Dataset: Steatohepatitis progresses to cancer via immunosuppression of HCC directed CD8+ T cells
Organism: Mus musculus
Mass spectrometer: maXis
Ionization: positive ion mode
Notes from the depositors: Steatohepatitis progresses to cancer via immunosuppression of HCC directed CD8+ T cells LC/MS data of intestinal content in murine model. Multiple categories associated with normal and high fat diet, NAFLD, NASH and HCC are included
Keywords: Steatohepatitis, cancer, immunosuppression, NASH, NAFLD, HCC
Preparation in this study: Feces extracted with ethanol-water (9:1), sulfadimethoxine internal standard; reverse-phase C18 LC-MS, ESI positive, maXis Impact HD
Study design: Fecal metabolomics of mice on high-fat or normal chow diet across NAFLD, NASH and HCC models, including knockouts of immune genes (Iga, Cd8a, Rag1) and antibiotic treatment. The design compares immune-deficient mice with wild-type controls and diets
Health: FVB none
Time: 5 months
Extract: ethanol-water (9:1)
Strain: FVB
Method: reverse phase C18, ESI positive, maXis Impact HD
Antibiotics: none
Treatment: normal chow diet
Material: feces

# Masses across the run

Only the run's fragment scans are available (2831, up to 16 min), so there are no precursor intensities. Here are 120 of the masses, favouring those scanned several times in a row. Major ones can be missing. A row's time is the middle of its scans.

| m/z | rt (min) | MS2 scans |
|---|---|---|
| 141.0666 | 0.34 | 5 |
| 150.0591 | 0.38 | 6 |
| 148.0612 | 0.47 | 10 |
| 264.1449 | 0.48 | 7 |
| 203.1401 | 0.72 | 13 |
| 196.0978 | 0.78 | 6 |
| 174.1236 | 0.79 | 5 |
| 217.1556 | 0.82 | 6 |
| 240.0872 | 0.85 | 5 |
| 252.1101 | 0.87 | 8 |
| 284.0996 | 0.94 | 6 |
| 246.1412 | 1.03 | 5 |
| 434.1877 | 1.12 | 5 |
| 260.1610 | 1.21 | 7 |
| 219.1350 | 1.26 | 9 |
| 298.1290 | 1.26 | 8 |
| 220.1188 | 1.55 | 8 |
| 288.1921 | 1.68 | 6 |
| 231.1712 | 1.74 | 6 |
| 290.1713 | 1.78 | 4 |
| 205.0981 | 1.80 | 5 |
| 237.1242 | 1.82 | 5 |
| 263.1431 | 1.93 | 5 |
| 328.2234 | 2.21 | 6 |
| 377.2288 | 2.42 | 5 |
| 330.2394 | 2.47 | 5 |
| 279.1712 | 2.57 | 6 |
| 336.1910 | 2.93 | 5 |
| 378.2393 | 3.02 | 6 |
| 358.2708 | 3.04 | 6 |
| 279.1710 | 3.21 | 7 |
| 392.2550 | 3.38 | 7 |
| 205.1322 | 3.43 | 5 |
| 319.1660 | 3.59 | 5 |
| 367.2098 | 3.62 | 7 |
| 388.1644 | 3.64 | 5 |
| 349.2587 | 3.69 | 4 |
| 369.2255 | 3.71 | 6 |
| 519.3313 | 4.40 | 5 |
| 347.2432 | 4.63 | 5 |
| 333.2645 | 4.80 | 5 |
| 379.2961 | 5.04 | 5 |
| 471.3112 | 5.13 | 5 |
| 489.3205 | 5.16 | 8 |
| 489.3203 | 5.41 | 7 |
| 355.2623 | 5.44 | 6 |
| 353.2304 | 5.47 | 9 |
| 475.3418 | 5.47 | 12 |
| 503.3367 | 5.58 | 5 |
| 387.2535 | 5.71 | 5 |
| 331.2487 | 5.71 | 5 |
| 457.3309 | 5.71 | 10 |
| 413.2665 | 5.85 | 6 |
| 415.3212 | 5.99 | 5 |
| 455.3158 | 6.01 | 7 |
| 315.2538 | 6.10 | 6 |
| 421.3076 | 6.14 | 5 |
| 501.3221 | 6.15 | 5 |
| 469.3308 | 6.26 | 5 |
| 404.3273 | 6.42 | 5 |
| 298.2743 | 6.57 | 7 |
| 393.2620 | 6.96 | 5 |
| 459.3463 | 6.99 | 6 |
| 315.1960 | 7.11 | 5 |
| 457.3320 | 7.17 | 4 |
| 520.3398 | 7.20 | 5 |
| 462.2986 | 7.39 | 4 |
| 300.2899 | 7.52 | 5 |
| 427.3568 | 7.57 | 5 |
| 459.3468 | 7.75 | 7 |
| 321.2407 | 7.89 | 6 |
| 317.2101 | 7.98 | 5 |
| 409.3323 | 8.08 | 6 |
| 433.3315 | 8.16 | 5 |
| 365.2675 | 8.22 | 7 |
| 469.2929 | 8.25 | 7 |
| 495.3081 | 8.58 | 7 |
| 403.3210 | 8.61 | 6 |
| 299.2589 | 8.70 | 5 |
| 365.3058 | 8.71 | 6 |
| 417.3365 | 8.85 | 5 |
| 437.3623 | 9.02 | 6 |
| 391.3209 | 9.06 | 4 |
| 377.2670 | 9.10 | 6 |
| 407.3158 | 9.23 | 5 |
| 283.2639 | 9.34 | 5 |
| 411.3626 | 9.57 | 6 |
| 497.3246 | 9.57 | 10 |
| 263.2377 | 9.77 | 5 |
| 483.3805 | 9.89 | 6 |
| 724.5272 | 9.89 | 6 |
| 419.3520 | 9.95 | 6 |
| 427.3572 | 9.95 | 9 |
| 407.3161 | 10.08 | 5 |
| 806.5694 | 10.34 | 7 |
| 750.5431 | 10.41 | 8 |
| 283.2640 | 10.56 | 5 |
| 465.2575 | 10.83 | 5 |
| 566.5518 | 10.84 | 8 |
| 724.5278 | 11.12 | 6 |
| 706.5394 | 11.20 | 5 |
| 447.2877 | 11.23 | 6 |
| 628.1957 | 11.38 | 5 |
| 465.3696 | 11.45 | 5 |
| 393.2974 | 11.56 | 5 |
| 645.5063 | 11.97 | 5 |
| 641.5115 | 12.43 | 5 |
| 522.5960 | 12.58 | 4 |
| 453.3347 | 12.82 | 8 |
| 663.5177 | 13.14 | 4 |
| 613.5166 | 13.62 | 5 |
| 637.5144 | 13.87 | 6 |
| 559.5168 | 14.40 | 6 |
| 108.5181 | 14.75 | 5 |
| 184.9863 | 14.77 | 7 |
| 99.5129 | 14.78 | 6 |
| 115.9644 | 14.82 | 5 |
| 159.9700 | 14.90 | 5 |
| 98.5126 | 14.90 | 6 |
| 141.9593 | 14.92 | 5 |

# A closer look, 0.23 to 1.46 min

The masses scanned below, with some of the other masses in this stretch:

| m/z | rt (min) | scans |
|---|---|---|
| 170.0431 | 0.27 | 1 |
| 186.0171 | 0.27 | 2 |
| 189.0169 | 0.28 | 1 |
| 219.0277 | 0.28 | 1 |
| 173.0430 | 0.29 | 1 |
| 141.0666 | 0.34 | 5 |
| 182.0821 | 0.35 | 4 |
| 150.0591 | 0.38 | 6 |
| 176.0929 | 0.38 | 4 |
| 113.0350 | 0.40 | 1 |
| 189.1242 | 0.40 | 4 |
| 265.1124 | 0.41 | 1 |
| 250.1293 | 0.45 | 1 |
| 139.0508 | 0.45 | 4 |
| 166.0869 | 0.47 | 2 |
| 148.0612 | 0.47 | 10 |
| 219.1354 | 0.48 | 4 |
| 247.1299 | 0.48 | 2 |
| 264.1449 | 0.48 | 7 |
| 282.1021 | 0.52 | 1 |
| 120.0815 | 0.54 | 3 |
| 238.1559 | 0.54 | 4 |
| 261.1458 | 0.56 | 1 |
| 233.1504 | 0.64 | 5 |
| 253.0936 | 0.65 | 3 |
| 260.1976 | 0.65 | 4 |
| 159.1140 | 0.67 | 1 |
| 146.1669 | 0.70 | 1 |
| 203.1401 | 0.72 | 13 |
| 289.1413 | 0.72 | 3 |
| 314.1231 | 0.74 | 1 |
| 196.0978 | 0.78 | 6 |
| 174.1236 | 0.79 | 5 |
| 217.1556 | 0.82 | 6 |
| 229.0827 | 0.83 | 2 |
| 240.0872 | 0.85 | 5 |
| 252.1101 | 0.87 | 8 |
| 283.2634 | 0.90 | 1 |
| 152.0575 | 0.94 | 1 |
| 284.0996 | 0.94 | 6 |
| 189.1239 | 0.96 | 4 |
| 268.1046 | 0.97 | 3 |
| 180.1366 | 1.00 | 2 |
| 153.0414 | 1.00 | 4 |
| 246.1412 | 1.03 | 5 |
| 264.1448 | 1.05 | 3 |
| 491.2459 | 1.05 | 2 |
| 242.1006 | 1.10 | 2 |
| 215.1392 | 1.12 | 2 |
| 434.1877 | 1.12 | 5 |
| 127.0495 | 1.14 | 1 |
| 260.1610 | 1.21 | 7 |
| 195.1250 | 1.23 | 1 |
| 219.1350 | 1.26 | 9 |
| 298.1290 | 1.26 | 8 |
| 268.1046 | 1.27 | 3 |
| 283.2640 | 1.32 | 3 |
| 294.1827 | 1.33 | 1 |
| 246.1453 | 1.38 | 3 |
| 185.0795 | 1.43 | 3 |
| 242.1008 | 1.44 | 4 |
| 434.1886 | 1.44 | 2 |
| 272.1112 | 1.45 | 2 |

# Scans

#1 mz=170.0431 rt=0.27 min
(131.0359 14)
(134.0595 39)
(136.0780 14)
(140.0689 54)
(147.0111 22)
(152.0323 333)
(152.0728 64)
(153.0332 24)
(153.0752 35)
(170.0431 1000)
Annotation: Likely glutamic acid, NC(CCC(=O)O)C(=O)O (C5H9NO4, [M+Na]+). Class: Carboxylic acids and derivatives.
Candidates for C5H9NO4 [M+Na]+, with the chance of each:
glutamic acid, NC(CCC(=O)O)C(=O)O (89%)
not listed (11%)
Annotated peaks:
170.0431 = C5H9NNaO4+ (precursor)
152.0323 = C5H7NNaO3+ (H2O lost)

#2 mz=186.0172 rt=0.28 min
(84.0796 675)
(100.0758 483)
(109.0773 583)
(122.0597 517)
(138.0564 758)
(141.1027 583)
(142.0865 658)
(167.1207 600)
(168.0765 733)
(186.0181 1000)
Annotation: Elutes with scan 1, and the two masses fit one molecule, C5H9NO4, as [M+Na]+ there and [M+K]+ here. Without that clue: Not annotated.

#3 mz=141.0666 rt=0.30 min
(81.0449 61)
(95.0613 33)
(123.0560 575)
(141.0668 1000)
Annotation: Ion formula C6H9N2O2+; adduct and structure open.
Annotated peaks:
141.0668 = C6H9N2O2+ (precursor)
123.0560 = C6H7N2O+ (H2O lost)
95.0613 = C5H7N2+ (CH2O2 lost)
81.0449 = C4H5N2+ (C2H4O2 lost)

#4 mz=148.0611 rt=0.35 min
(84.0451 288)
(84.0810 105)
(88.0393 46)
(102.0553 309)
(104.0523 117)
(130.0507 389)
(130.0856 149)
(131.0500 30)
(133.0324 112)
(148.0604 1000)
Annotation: C5H10NO4+; most likely C5H9NO4 as [M+H]+. No structure assigned.
Candidates for C5H9NO4 [M+H]+, with the chance of each:
glutamic acid, NC(CCC(=O)O)C(=O)O (19%)
not listed (81%)
Annotated peaks:
148.0604 = C5H10NO4+ (precursor)
130.0507 = C5H8NO3+ (H2O lost)
102.0553 = C4H8NO2+ (CH2O2 lost)
88.0393 = C3H6NO2+ (C2H4O2 lost)
84.0451 = C4H6NO+ (CH2O2 + H2O lost)

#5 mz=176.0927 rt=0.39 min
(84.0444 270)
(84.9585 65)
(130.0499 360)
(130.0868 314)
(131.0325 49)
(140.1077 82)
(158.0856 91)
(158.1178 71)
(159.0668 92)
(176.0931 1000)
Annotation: C7H14NO4+; most likely C7H13NO4 as [M+H]+. No structure assigned.
Candidates for C7H13NO4 [M+H]+, with the chance of each:
Poly(gamma-ethyl L-glutamate), CCOC(=O)CCC(N)C(=O)O (44%)
not listed (56%)
Annotated peaks:
176.0931 = C7H14NO4+ (precursor)
159.0668 = C7H11O4+ (NH3 lost)
130.0868 = C6H12NO2+ (CH2O2 lost)
130.0499 = C5H8NO3+ (C2H6O lost)
84.0444 = C4H6NO+ (C3H8O3 lost)

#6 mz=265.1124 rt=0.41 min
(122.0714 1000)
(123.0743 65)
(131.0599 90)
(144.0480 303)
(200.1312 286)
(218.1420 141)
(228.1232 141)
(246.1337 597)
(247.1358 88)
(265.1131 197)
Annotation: Ion formula C12H17N4OS+; adduct and structure open.
Annotated peaks:
265.1131 = C12H17N4OS+ (precursor)
144.0480 = C6H10NOS+ (C6H7N3 lost)
122.0714 = C6H8N3+ (C6H9NOS lost)

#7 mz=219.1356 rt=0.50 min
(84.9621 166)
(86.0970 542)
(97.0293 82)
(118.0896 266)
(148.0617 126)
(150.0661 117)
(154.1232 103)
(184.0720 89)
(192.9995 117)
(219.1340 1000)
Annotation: Ion formula C9H19N2O4+; adduct and structure open. This scan alone may not settle the call.

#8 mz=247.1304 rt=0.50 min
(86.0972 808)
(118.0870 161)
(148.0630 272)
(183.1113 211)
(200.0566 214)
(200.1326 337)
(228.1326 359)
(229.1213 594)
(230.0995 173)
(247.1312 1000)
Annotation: Ion formula probably C10H19N2O5+. This scan alone may not settle the call.

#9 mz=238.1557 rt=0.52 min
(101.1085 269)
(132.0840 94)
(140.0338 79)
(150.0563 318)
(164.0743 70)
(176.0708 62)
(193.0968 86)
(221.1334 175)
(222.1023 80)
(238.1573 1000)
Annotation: C12H20N3O2+; most likely C12H19N3O2 as [M+H]+. No structure assigned.

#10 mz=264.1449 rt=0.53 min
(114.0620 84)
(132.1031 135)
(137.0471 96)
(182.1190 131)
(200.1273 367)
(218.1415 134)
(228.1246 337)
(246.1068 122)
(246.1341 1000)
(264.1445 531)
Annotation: C11H22NO6+; most likely C11H21NO6 as [M+H]+. No structure assigned. This scan alone may not settle the call.
Candidates for C11H21NO6 [M+H]+, with the chance of each:
CC(C)CC(NCC(=O)C(O)C(O)CO)C(=O)O (17%)
CC(C)CC(NCC1(O)OCC(O)C1O)C(=O)O (in silico) (5%)
not listed (78%)
Annotated peaks:
264.1445 = C11H22NO6+ (precursor)
246.1341 = C11H20NO5+ (H2O lost)
228.1246 = C11H18NO4+ (2 H2O lost)
182.1190 = C10H16NO2+
132.1031 = C6H14NO2+ (C5H8O4 lost)

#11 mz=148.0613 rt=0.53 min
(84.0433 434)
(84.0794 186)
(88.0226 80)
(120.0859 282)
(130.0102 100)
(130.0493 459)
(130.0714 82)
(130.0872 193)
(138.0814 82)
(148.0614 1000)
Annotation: C5H10NO4+; most likely C5H9NO4 as [M+H]+. No structure assigned.

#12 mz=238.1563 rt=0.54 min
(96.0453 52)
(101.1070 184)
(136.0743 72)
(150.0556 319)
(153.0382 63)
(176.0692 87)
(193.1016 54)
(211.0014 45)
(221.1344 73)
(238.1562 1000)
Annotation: Ion formula probably C12H20N3O2+. This scan alone may not settle the call.

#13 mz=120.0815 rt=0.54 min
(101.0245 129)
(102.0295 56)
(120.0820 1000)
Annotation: Ion formula C8H10N+; adduct and structure open. This scan alone may not settle the call.

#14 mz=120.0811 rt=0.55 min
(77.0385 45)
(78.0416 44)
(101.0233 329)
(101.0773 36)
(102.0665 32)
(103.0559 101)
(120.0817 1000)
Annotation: Ion formula C8H10N+; adduct and structure open. This scan alone may not settle the call.

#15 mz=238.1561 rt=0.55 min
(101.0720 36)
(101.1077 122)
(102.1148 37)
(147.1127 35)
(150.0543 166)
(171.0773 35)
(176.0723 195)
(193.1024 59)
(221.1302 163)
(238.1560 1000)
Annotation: Ion formula probably C12H20N3O2+. This scan alone may not settle the call.

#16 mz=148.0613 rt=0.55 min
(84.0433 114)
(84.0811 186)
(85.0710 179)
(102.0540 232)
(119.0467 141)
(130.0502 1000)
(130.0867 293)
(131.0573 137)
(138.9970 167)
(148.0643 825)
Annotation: Mass differences fit H2O to 130.0502. Low-mass fragments fit 130.0502 C5H8NO3+.

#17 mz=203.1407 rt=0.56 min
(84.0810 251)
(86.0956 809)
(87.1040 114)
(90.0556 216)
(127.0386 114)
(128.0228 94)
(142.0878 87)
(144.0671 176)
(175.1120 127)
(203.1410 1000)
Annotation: Mass differences fit C3H9N to 144.0671. Low-mass fragments fit 144.0671 C6H10NO3+, 142.0878 C7H12NO2+, 90.0556 C3H8NO2+, 84.0810 C5H10N+.

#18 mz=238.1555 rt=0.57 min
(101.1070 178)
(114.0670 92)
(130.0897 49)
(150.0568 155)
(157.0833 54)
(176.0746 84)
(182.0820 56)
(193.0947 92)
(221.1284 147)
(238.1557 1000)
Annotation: Ion formula probably C12H20N3O2+.

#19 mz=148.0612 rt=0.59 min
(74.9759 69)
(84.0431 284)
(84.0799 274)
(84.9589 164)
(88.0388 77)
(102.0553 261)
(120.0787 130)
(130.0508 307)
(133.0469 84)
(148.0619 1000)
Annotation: C5H10NO4+; most likely C5H9NO4 as [M+H]+. No structure assigned.

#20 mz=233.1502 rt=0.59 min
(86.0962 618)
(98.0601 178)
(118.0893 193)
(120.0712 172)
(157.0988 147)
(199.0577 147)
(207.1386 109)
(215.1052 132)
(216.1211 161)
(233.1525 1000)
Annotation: Low-mass fragments fit 86.0962 C5H12N+.

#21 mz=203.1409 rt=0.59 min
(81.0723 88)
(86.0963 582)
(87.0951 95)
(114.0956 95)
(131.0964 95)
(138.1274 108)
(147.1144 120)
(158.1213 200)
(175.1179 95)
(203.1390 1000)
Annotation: Low-mass fragments fit 86.0963 C5H12N+.

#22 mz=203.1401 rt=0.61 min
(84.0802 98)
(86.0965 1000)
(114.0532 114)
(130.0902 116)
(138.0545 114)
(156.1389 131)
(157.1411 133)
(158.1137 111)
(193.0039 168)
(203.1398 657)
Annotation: C9H19N2O3+; most likely C9H18N2O3 as [M+H]+. No structure assigned. This scan alone may not settle the call.
Annotated peaks:
203.1398 = C9H19N2O3+ (precursor)
86.0965 = C5H12N+ (C4H7NO3 lost)
84.0802 = C5H10N+ (C4H9NO3 lost)

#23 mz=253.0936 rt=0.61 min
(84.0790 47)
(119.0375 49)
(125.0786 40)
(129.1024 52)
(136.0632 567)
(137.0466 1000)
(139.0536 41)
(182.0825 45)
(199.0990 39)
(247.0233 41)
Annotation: [M+H]+ of C10H12N4O4; best candidate, uncertain: Deoxyinosine, O=c1[nH]cnc2c1ncn2C1CC(O)C(CO)O1.
Candidates for C10H12N4O4 [M+H]+, with the chance of each:
Deoxyinosine, O=c1[nH]cnc2c1ncn2C1CC(O)C(CO)O1 (57%)
not listed (43%)
Annotated peaks:
182.0825 = C9H12NO3+ (CHN3O lost)
137.0466 = C5H5N4O+ (C5H8O3 lost)
136.0632 = C7H8N2O+•

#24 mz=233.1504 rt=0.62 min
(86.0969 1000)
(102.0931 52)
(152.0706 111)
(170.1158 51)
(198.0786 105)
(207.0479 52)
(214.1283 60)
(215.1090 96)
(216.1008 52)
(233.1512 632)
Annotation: Ion formula probably C10H21N2O4+. Class: Carboxylic acids and derivatives.
Annotated peaks:
233.1512 = C10H21N2O4+ (precursor)
152.0706 = C8H10NO2+
86.0969 = C5H12N+ (C5H9NO4 lost)

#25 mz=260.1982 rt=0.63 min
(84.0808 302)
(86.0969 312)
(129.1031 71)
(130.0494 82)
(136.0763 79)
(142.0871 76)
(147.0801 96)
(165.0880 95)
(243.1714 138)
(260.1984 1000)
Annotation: [M+H]+ of C12H25N3O3; a weak lead is Lysyl-Isoleucine, CCC(C)C(NC(=O)C(N)CCCCN)C(=O)O or something close to it.

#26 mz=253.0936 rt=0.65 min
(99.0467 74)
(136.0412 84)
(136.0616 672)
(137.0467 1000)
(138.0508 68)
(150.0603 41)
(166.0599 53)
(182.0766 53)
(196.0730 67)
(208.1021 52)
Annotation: Tentative formulas, best first: C10H13N4O4+ 0.20.

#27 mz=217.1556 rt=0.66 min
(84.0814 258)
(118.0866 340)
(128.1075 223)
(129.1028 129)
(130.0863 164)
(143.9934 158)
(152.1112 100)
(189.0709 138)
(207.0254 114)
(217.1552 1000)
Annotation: C10H21N2O3+; most likely C10H20N2O3 as [M+H]+. No structure assigned.

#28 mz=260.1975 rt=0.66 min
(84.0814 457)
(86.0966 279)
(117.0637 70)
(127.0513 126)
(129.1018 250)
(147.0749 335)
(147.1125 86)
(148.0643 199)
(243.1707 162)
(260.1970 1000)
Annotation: [M+H]+ of C12H25N3O3; a weak lead is H-Lys-Leu-OH, CC(C)CC(NC(=O)C(N)CCCCN)C(=O)O or something close to it.

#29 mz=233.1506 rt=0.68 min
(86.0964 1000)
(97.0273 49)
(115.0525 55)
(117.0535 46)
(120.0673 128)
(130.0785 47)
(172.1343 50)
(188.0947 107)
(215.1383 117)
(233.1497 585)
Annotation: C10H21N2O4+; most likely C10H20N2O4 as [M+H]+. No structure assigned.
Annotated peaks:
233.1497 = C10H21N2O4+ (precursor)
172.1343 = C9H18NO2+ (CH3NO2 lost)
86.0964 = C5H12N+ (C5H9NO4 lost)

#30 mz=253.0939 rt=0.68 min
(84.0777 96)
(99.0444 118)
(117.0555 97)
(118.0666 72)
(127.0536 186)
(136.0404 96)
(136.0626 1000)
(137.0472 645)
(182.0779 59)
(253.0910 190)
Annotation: Ion formula C10H13N4O4+; adduct and structure open. This scan alone may not settle the call.

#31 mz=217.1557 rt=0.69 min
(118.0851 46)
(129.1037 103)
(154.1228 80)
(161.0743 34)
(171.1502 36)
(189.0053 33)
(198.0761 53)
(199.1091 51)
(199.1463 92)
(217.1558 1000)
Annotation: Ion formula probably C10H21N2O3+.

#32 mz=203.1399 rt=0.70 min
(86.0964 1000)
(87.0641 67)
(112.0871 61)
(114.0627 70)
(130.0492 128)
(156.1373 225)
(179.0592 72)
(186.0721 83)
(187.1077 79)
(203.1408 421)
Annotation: Ion formula probably C9H19N2O3+. Class: Carboxylic acids and derivatives.
Annotated peaks:
203.1408 = C9H19N2O3+ (precursor)
187.1077 = C8H15N2O3+ (CH4 lost)
86.0964 = C5H12N+ (C4H7NO3 lost)

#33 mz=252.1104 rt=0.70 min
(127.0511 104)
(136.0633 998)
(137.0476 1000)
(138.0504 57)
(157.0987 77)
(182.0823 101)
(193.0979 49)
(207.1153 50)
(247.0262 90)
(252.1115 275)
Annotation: C10H14N5O3+; most likely C10H13N5O3 as [M+H]+. No structure assigned.
Candidates for C10H13N5O3 [M+H]+, with the chance of each:
cordycepin, Nc1ncnc2c1ncn2C1OC(CO)CC1O (19%)
Deoxyadenosine, Nc1ncnc2c1ncn2C1CC(O)C(CO)O1 (8%)
Oxetanocin A, Nc1ncnc2c1ncn2C1OC(CO)C1CO (7%)
5'-deoxyadenosine, CC1OC(n2cnc3c(N)ncnc32)C(O)C1O (6%)
not listed (60%)
Annotated peaks:
252.1115 = C10H14N5O3+ (precursor)
157.0987 = C7H13N2O2+ (C3HN3O lost)
137.0476 = C7H7NO2+•
136.0633 = C5H6N5+ (C5H8O3 lost)
127.0511 = C5H7N2O2+ (C5H7N3O lost)

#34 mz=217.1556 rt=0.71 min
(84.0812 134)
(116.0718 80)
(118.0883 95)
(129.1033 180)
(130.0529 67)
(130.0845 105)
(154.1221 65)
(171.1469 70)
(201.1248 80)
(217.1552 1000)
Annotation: C10H21N2O3+; most likely C10H20N2O3 as [M+H]+. No structure assigned.

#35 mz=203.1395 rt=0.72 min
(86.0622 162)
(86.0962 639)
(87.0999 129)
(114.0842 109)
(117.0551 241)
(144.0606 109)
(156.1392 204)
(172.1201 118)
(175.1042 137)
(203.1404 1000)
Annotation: C9H19N2O3+; most likely C9H18N2O3 as [M+H]+. No structure assigned.

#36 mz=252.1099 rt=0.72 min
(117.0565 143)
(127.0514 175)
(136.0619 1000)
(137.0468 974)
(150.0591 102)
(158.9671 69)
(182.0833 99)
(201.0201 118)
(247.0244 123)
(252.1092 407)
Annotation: [M+H]+ of C10H13N5O3; a weak lead is cordycepin, Nc1ncnc2c1ncn2C1OC(CO)CC1O or something close to it.
Candidates for C10H13N5O3 [M+H]+, with the chance of each:
cordycepin, Nc1ncnc2c1ncn2C1OC(CO)CC1O (25%)
5'-deoxyadenosine, CC1OC(n2cnc3c(N)ncnc32)C(O)C1O (6%)
Oxetanocin A, Nc1ncnc2c1ncn2C1OC(CO)C1CO (4%)
not listed (65%)
Annotated peaks:
252.1092 = C10H14N5O3+ (precursor)
137.0468 = C5H5N4O+ (C5H9NO2 lost)
136.0619 = C5H6N5+ (C5H8O3 lost)
127.0514 = C5H7N2O2+ (C5H7N3O lost)

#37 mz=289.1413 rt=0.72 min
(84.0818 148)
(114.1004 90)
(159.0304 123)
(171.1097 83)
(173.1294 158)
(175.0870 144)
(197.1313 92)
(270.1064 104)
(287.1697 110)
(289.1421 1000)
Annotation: Ion formula probably C12H21N2O6+. This scan alone may not settle the call.

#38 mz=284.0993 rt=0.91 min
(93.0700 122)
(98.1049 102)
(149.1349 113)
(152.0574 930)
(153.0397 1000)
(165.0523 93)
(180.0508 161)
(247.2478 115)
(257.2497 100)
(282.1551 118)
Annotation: C10H14N5O5+; most likely C10H13N5O5 as [M+H]+. No structure assigned.
Candidates for C10H13N5O5 [M+H]+, with the chance of each:
Guanosine, Nc1nc2c(ncn2C2OC(CO)C(O)C2O)c(=O)[nH]1 (34%)
Nc1nc2c(ncn2CC2OC(O)C(O)C2O)c(=O)[nH]1 (5%)
Nc1nc2c(=O)[nH]cnc2n1C1OC(CO)C(O)C1O (4%)
Crotonoside, Nc1nc(O)nc2c1ncn2C1OC(CO)C(O)C1O (4%)
not listed (53%)
Annotated peaks:
165.0523 = C4H9N2O5+ (C6H5N3 lost)
152.0574 = C5H6N5O+ (C5H8O4 lost)
93.0700 = C7H9+ (C3H5N5O5 lost)

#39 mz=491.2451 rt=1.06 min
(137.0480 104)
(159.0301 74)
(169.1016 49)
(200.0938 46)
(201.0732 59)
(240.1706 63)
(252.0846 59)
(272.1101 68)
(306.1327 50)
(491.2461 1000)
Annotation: Low-mass fragments fit 169.1016 C13H13+.

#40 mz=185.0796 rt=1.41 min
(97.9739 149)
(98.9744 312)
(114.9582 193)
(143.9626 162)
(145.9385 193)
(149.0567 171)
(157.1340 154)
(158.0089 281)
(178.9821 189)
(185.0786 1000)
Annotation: Not annotated.

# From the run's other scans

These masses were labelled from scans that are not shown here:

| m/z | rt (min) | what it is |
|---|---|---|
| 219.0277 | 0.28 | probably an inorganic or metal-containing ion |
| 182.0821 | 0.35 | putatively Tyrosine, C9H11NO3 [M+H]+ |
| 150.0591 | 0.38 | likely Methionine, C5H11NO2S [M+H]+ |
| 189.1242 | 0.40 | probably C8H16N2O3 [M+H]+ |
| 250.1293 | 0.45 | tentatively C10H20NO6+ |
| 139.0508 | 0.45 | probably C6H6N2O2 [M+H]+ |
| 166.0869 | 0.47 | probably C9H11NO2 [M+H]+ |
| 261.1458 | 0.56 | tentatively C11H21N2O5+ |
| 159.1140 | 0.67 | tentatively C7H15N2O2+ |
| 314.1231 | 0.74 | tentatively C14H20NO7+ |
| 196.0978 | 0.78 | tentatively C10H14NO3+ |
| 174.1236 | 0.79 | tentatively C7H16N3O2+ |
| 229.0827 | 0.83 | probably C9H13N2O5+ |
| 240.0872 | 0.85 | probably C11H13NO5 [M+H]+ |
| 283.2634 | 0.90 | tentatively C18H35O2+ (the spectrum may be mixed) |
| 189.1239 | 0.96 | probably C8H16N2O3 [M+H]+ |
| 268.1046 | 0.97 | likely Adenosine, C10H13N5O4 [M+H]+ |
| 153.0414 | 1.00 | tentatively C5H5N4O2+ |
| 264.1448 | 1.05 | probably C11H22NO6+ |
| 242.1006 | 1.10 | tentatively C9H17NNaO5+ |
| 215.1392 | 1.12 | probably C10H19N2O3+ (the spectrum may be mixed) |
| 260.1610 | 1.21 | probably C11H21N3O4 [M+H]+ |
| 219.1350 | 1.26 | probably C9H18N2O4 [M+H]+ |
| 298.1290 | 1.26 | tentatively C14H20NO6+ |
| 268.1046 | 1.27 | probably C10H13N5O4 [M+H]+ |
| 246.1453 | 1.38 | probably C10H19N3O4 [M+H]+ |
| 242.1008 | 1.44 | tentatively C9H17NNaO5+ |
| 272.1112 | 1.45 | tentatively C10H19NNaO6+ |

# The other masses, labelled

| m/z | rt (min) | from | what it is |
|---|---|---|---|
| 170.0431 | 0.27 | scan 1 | likely glutamic acid, C5H9NO4 [M+Na]+ |
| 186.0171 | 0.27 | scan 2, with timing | probably [M+K]+ of the molecule that gives 170.0431 (likely glutamic acid) |
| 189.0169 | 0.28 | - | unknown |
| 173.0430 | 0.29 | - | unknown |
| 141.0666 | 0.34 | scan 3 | C6H9N2O2+ |
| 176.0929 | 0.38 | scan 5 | probably C7H13NO4 [M+H]+ |
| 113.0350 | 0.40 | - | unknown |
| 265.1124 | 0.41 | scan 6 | C12H17N4OS+ |
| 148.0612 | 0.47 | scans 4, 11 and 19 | probably C5H9NO4 [M+H]+ |
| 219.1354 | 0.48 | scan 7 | probably C9H19N2O4+ |
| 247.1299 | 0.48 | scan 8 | tentatively C10H19N2O5+ |
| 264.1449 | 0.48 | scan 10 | probably C11H21NO6 [M+H]+ |
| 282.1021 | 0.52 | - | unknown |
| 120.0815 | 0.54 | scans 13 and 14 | probably C8H10N+ |
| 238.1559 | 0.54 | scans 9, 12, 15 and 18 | probably C12H19N3O2 [M+H]+ |
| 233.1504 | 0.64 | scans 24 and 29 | probably C10H20N2O4 [M+H]+ |
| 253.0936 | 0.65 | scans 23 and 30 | tentatively Deoxyinosine, C10H12N4O4 [M+H]+ |
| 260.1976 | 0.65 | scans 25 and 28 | tentatively Lysyl-Isoleucine or an isomer, C12H25N3O3 [M+H]+ |
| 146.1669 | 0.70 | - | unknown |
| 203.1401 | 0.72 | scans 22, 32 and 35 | probably C9H18N2O3 [M+H]+ |
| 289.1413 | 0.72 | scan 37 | tentatively C12H21N2O6+ |
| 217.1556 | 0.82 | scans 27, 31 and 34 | probably C10H20N2O3 [M+H]+ |
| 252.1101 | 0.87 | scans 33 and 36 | tentatively cordycepin or an isomer, C10H13N5O3 [M+H]+ |
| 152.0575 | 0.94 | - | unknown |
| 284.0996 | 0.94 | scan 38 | probably C10H13N5O5 [M+H]+ |
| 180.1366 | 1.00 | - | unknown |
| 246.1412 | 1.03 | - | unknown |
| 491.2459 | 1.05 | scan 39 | unknown |
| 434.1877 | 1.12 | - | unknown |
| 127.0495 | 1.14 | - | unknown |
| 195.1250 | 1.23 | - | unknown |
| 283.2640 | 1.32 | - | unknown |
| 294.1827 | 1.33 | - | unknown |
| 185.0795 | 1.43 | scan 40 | unknown |
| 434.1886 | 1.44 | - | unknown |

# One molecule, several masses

- At 0.27 min, 2 masses probably come from one molecule, likely glutamic acid (C5H9NO4): 170.0431 [M+Na]+ and 186.0171 [M+K]+.